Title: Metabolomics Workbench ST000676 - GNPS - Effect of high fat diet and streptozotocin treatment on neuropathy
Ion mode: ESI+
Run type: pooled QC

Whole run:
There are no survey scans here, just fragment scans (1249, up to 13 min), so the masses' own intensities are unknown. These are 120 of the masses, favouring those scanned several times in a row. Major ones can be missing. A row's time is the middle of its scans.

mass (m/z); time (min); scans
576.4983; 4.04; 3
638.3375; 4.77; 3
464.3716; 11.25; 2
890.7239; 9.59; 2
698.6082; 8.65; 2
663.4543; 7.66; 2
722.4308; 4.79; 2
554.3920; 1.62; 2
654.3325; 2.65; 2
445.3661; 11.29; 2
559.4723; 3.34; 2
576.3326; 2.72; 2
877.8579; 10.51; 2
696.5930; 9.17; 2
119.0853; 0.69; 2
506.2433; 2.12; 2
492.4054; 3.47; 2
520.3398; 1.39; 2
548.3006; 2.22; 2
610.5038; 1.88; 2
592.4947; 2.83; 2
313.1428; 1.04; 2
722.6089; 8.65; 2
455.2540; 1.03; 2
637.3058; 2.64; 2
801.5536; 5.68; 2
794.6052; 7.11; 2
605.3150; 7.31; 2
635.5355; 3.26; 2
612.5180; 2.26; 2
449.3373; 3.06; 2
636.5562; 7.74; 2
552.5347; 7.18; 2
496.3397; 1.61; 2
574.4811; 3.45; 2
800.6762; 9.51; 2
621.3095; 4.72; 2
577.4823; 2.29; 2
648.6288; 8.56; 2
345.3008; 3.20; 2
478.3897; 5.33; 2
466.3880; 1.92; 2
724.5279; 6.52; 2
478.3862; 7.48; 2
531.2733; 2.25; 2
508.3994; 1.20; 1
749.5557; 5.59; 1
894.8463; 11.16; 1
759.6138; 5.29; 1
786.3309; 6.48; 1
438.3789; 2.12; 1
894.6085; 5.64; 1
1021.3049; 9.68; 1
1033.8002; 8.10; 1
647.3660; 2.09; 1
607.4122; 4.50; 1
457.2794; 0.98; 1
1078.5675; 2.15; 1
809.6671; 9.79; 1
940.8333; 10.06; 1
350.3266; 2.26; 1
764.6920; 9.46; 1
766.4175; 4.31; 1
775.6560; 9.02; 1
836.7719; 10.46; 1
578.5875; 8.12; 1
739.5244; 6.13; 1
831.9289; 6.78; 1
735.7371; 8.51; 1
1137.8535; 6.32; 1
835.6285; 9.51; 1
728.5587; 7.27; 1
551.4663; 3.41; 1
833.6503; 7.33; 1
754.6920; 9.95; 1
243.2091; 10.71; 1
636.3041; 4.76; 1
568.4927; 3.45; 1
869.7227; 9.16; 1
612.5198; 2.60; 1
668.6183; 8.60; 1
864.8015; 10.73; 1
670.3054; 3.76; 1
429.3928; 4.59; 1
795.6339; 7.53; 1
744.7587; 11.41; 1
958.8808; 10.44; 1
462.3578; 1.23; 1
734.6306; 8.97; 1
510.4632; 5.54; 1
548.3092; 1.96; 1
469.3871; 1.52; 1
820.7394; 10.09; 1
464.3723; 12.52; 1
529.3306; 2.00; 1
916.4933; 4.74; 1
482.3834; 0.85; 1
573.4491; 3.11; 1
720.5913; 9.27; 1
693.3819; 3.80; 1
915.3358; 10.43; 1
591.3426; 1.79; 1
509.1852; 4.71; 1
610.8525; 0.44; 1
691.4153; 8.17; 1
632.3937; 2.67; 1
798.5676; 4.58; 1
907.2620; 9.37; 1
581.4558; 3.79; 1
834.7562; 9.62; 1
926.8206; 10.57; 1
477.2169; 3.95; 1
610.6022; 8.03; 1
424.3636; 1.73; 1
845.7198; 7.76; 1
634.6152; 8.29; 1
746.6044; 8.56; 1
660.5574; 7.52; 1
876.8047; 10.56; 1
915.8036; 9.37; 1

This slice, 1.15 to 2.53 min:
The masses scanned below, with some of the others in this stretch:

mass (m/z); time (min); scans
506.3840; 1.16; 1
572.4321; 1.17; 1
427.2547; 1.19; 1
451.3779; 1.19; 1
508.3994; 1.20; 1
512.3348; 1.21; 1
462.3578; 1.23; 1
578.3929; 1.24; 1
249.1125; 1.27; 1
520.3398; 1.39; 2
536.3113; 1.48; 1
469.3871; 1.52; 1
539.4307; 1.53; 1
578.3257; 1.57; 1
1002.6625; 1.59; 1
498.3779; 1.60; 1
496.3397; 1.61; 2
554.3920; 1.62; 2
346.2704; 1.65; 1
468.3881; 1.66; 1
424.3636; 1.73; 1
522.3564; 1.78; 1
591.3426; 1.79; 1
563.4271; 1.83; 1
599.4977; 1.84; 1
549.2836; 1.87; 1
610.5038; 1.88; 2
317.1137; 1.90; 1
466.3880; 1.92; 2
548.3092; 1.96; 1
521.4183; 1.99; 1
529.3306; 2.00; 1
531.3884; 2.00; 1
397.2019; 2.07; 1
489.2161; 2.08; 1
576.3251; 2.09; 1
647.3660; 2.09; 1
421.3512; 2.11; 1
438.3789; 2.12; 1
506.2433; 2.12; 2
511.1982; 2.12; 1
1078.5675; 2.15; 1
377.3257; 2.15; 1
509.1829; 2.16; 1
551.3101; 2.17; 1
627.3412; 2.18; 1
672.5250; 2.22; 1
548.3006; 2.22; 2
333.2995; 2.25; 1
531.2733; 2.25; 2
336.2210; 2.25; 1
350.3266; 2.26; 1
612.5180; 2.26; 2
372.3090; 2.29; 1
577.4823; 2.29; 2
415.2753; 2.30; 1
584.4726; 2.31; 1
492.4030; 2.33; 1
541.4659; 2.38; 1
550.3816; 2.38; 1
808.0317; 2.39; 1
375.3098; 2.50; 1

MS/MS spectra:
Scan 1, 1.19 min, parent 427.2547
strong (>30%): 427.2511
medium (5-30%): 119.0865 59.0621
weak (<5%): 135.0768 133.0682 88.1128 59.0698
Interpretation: Fragments with one fitting formula: 119.0865 C9H11+, 88.1128 C5H14N+.

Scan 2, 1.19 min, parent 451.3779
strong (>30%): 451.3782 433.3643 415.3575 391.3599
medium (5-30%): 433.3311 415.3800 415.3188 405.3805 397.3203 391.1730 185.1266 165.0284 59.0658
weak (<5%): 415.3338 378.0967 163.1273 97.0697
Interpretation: Tentative composition C28H51O4+.

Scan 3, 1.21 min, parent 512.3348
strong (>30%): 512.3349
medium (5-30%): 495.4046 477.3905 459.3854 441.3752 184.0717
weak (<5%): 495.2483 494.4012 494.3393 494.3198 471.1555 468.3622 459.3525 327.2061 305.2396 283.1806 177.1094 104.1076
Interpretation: Tentative composition C24H51NO8P+. This spectrum alone may not be enough to confirm it.

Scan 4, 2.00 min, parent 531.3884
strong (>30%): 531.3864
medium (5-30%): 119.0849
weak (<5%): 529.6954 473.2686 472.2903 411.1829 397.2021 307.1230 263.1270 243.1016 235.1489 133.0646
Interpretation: Likely formula C27H56O8 ([M+Na]+, ion C27H56NaO8+). This ion alone may not settle the call.
Peak formulas, by exact mass: m/z 531.3864 C27H56NaO8+ (precursor) | m/z 133.0646 C9H9O+ | m/z 119.0849 C9H11+

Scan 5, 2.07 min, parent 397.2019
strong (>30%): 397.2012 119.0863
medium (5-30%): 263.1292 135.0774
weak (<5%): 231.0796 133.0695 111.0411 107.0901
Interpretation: Ion formula C24H29O5+; adduct and structure open.
Peak formulas, by exact mass: m/z 397.2012 C24H29O5+ (precursor) | m/z 263.1292 C15H19O4+ | m/z 119.0863 C9H11+
Possible structures for C24H30O6 [M+H-H2O]+ (probability): Dimethyldibenzylidene sorbitol, Cc1ccc(C2OC3COC(c4ccc(C)c(C)c4)OC3C(C(O)CO)O2)cc1C, p=21% | Cc1ccc(C)c(C2OC3COC(c4cc(C)ccc4C)OC3C(C(O)CO)O2)c1, p=4% | none of these, p=75%

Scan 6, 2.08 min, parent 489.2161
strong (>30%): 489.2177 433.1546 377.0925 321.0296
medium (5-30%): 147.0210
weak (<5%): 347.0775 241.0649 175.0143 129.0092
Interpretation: Tentative composition C23H39O7P2+. This ion alone may not settle the call.
Peak formulas, by exact mass: m/z 489.2177 C23H39O7P2+ (precursor) | m/z 433.1546 C19H31O7P2+ | m/z 377.0925 C15H23O7P2+ | m/z 321.0296 C11H15O7P2+ | m/z 147.0210 C5H8O3P+

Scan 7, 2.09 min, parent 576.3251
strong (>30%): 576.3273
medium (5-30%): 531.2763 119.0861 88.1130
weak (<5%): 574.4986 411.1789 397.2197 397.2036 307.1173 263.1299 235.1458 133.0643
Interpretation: Fragments with one fitting formula: 119.0861 C9H11+, 88.1130 C5H14N+.

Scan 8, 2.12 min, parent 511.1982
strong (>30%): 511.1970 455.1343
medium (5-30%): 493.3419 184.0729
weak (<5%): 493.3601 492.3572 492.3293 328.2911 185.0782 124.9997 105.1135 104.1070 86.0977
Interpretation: Neutral losses: C4H8 to 455.1343. Fragments with one fitting formula: 104.1070 C5H14NO+.

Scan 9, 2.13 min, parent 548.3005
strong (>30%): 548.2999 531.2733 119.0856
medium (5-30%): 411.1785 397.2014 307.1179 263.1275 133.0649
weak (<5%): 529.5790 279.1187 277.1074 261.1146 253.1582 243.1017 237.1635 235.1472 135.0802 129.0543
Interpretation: Likely formula C33H38O6 ([M+NH4]+, ion C33H42NO6+).
Peak formulas, by exact mass: m/z 548.2999 C33H42NO6+ (precursor) | m/z 531.2733 C33H39O6+ | m/z 411.1785 C24H27O6+ | m/z 397.2014 C24H29O5+ | m/z 307.1179 C16H19O6+ | m/z 263.1275 C15H19O4+ | m/z 235.1472 C18H19+ | m/z 133.0649 C9H9O+ | m/z 119.0856 C9H11+

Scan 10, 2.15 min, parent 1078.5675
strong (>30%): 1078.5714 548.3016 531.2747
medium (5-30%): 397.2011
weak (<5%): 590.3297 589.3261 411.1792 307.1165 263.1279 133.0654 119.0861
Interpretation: Appears at about the same time as scan 9, and the two masses fit one molecule, C33H38O6, as [M+NH4]+ there and [2M+NH4]+ here. So this ion is probably C66H80NO12+.

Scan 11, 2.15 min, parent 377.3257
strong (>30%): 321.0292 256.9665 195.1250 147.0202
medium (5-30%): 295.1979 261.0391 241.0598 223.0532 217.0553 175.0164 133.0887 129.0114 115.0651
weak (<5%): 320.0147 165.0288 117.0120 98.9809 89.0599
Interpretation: Tentative composition C21H45O5+.

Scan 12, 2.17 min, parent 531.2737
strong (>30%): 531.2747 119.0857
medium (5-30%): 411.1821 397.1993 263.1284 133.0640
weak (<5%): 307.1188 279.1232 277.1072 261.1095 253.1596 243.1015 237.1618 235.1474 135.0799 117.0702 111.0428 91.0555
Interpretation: Comes out with scan 9, and the two masses fit one molecule, C33H38O6, as [M+NH4]+ there and [M+H]+ here. That would make the ion C33H39O6+.
Peak formulas, by exact mass: m/z 531.2747 C33H39O6+ (precursor) | m/z 411.1821 C24H27O6+ | m/z 397.1993 C24H29O5+ | m/z 307.1188 C16H19O6+ | m/z 263.1284 C15H19O4+ | m/z 243.1015 C15H15O3+ | m/z 235.1474 C18H19+ | m/z 133.0640 C9H9O+ | m/z 119.0857 C9H11+

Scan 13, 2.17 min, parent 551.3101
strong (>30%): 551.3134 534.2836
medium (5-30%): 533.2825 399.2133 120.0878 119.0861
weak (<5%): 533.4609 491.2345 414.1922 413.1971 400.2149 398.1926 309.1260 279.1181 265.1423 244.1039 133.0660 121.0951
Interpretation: Neutral losses: NH3 to 534.2836. Fragments with one fitting formula: 119.0861 C9H11+.

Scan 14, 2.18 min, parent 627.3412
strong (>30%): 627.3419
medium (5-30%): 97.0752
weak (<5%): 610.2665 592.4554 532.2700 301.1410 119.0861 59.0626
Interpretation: Fragments with one fitting formula: 119.0861 C9H11+, 97.0752 C5H9N2+.

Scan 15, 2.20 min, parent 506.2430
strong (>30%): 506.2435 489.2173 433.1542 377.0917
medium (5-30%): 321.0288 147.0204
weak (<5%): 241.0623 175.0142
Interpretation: Likely formula C23H38O7P2 ([M+NH4]+, ion C23H42NO7P2+).
Peak formulas, by exact mass: m/z 506.2435 C23H42NO7P2+ (precursor) | m/z 489.2173 C23H39O7P2+ | m/z 433.1542 C19H31O7P2+ | m/z 377.0917 C15H23O7P2+ | m/z 321.0288 C11H15O7P2+ | m/z 147.0204 C5H8O3P+
Possible structures for C23H38O7P2 [M+NH4]+ (probability): CC(C)(C)c1cc(C(C)(C)C)c(OP2OCC3(CO2)COP(=O)(O)OC3)c(C(C)(C)C)c1 (in silico), p=18% | none of these, p=82%

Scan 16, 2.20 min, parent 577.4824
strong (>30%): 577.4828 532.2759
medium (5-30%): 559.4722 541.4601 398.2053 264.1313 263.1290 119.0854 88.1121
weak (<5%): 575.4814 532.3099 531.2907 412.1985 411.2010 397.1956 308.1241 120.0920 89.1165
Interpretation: Tentative composition C36H65O5+. This ion alone may not settle the call.

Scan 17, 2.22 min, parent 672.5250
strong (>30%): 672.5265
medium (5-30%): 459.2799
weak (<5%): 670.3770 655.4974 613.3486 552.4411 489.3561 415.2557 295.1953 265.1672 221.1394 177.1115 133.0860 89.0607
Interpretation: Likely formula C34H70O11 ([M+NH4]+, ion C34H74NO11+).
Peak formulas, by exact mass: m/z 672.5265 C34H74NO11+ (precursor) | m/z 655.4974 C34H71O11+ | m/z 459.2799 C20H43O11+ | m/z 415.2557 C18H39O10+ | m/z 221.1394 C10H21O5+ | m/z 177.1115 C8H17O4+ | m/z 133.0860 C6H13O3+
Possible structures for C34H70O11 [M+NH4]+ (probability): CCCCCCCCCCCCCCOCCOCCOCCOCCOCCOCCOCCOCCOCCOCCO, p=35% | CCCCCCCCCCCCC(C)OCCOCCOCCOCCOCCOCCOCCOCCOCCOCCO (in silico), p=5% | none of these, p=60%

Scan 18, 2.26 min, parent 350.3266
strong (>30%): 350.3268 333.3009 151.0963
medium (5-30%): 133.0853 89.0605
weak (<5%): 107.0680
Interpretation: Tentatively 2-[2-(2-tridecoxyethoxy)ethoxy]ethanol, CCCCCCCCCCCCCOCCOCCOCCO or a related isomer (C19H40O4, [M+NH4]+). Likely class: Organooxygen compounds.
Peak formulas, by exact mass: m/z 350.3268 C19H44NO4+ (precursor) | m/z 333.3009 C19H41O4+ | m/z 151.0963 C6H15O4+

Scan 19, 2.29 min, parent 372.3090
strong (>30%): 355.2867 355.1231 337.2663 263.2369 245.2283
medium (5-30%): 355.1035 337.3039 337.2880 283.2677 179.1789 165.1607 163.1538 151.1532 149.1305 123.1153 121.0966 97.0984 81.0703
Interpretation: Fragments with one fitting formula: 121.0966 C4H13N2O2+, 81.0703 C6H9+.

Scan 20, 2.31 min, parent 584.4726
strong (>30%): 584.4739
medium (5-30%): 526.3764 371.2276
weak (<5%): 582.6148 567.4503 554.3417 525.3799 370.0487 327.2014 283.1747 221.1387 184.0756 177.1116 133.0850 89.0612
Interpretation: Tentatively CCCCCCCCCCCCCCOCCOCCOCCOCCOCCOCCOCCOCCO or a related isomer (C30H62O9, [M+NH4]+). Likely class: Organooxygen compounds.
Peak formulas, by exact mass: m/z 584.4739 C30H66NO9+ (precursor) | m/z 371.2276 C16H35O9+ | m/z 327.2014 C14H31O8+ | m/z 177.1116 C8H17O4+ | m/z 133.0850 C6H13O3+
Possible structures for C30H62O9 [M+NH4]+ (probability): CCCCCCCCCCCCCCOCCOCCOCCOCCOCCOCCOCCOCCO, p=39% | CCCCCCCCCCCCC(C)OCCOCCOCCOCCOCCOCCOCCOCCO (in silico), p=5% | none of these, p=56%

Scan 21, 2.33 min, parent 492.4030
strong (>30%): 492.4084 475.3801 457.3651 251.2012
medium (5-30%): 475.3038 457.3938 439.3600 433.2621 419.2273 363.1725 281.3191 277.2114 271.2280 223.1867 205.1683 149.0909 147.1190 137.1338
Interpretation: Likely formula C30H50O4 ([M+NH4]+, ion C30H54NO4+).
Peak formulas, by exact mass: m/z 492.4084 C30H54NO4+ (precursor) | m/z 475.3801 C30H51O4+ | m/z 457.3651 C30H49O3+ | m/z 281.3191 C20H41+ | m/z 271.2280 C16H31O3+ | m/z 251.2012 C16H27O2+

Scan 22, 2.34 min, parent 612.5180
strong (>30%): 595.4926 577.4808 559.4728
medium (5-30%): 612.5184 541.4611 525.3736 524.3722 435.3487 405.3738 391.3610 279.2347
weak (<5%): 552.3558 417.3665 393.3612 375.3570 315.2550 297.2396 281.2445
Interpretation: Likely formula C36H66O6 ([M+NH4]+, ion C36H70NO6+).
Peak formulas, by exact mass: m/z 612.5184 C36H70NO6+ (precursor) | m/z 595.4926 C36H67O6+ | m/z 577.4808 C36H65O5+ | m/z 559.4728 C36H63O4+ | m/z 541.4611 C36H61O3+ | m/z 405.3738 C27H49O2+

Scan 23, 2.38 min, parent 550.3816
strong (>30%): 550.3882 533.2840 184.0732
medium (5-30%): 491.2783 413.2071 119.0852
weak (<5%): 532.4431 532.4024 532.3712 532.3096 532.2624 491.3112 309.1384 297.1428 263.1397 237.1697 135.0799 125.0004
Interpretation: Neutral losses: H2O to 532.3712. Fragments with one fitting formula: 119.0852 C9H11+.

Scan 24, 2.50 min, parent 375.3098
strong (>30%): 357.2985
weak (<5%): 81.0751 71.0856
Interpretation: Likely formula C21H42O5 ([M+H]+, ion C21H43O5+). This scan alone may not settle the call.
Peak formulas, by exact mass: m/z 357.2985 C21H41O4+
Possible structures for C21H42O5 [M+H]+ (probability): [3-hydroxy-2,2-bis(hydroxymethyl)propyl] hexadecanoate, CCCCCCCCCCCCCCCC(=O)OCC(CO)(CO)CO, p=16% | none of these, p=84%

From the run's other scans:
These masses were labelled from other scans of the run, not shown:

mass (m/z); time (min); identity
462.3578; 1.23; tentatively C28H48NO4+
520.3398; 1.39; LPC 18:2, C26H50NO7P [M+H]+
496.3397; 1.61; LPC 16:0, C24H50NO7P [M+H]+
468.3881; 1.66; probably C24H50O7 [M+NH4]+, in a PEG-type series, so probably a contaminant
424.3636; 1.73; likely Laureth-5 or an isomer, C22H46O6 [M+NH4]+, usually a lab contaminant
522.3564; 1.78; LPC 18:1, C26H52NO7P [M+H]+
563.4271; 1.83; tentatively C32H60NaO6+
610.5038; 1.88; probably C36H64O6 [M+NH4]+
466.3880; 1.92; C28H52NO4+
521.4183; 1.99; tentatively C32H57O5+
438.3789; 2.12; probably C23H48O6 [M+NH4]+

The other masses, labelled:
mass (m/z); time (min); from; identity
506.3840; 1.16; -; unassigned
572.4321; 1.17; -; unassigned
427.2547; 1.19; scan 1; unassigned
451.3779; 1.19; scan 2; tentatively C28H51O4+
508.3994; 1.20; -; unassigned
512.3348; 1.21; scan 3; tentatively C24H51NO8P+
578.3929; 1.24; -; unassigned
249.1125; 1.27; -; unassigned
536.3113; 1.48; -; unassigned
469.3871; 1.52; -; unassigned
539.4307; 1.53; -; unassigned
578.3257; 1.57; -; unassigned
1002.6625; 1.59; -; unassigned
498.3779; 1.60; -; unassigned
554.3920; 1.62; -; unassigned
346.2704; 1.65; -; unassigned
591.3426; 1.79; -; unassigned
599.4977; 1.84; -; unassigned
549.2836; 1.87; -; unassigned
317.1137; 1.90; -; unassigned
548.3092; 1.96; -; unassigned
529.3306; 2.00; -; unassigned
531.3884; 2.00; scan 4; probably C27H56O8 [M+Na]+
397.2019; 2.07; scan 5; C24H29O5+
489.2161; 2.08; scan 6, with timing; probably [M+H]+ of the molecule that gives 506.2433 (C23H38O7P2)
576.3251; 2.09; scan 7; unassigned
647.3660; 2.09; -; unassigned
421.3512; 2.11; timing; probably [M+H]+ of the molecule that gives 438.3789 (C23H48O6)
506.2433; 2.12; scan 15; probably C23H38O7P2 [M+NH4]+
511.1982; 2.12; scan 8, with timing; probably [M+Na]+ of the molecule that gives 506.2433 (C23H38O7P2)
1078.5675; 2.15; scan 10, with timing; probably [2M+NH4]+ of the molecule that gives 548.3006 (C33H38O6)
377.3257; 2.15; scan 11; tentatively C21H45O5+
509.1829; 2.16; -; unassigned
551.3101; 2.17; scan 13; unassigned
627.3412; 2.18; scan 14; unassigned
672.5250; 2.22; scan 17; probably C34H70O11 [M+NH4]+
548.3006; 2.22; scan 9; probably C33H38O6 [M+NH4]+
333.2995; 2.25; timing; probably [M+H]+ of the molecule that gives 350.3266 (tentatively 2-[2-(2-tridecoxyethoxy)ethoxy]ethanol or an isomer), usually a lab contaminant
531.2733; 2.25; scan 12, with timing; probably [M+H]+ of the molecule that gives 548.3006 (C33H38O6)
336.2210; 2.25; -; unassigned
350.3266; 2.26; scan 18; tentatively 2-[2-(2-tridecoxyethoxy)ethoxy]ethanol or an isomer, C19H40O4 [M+NH4]+, usually a lab contaminant
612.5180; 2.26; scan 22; probably C36H66O6 [M+NH4]+
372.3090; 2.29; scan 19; unassigned
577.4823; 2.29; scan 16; tentatively C36H65O5+
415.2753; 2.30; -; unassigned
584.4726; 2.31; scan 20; tentatively CCCCCCCCCCCCCCOCCOCCOCCOCCOCCOCCOCCOCCO or an isomer, C30H62O9 [M+NH4]+, usually a lab contaminant
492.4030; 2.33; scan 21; probably C30H50O4 [M+NH4]+
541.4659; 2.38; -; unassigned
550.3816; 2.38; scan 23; unassigned
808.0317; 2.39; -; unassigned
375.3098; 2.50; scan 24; probably C21H42O5 [M+H]+

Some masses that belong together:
- At 2.12 min, 3 masses probably come from one molecule, C23H38O7P2: 506.2433 [M+NH4]+, 489.2161 [M+H]+ and 511.1982 [M+Na]+.
- At 2.12 min, 2 masses probably come from one molecule, C23H48O6: 438.3789 [M+NH4]+ and 421.3512 [M+H]+.
- At 2.22 min, 3 masses probably come from one molecule, C33H38O6: 548.3006 [M+NH4]+, 531.2733 [M+H]+ and 1078.5675 [2M+NH4]+.
- At 2.26 min, 2 masses probably come from one molecule, tentatively 2-[2-(2-tridecoxyethoxy)ethoxy]ethanol or an isomer (C19H40O4), usually a lab contaminant: 350.3266 [M+NH4]+ and 333.2995 [M+H]+.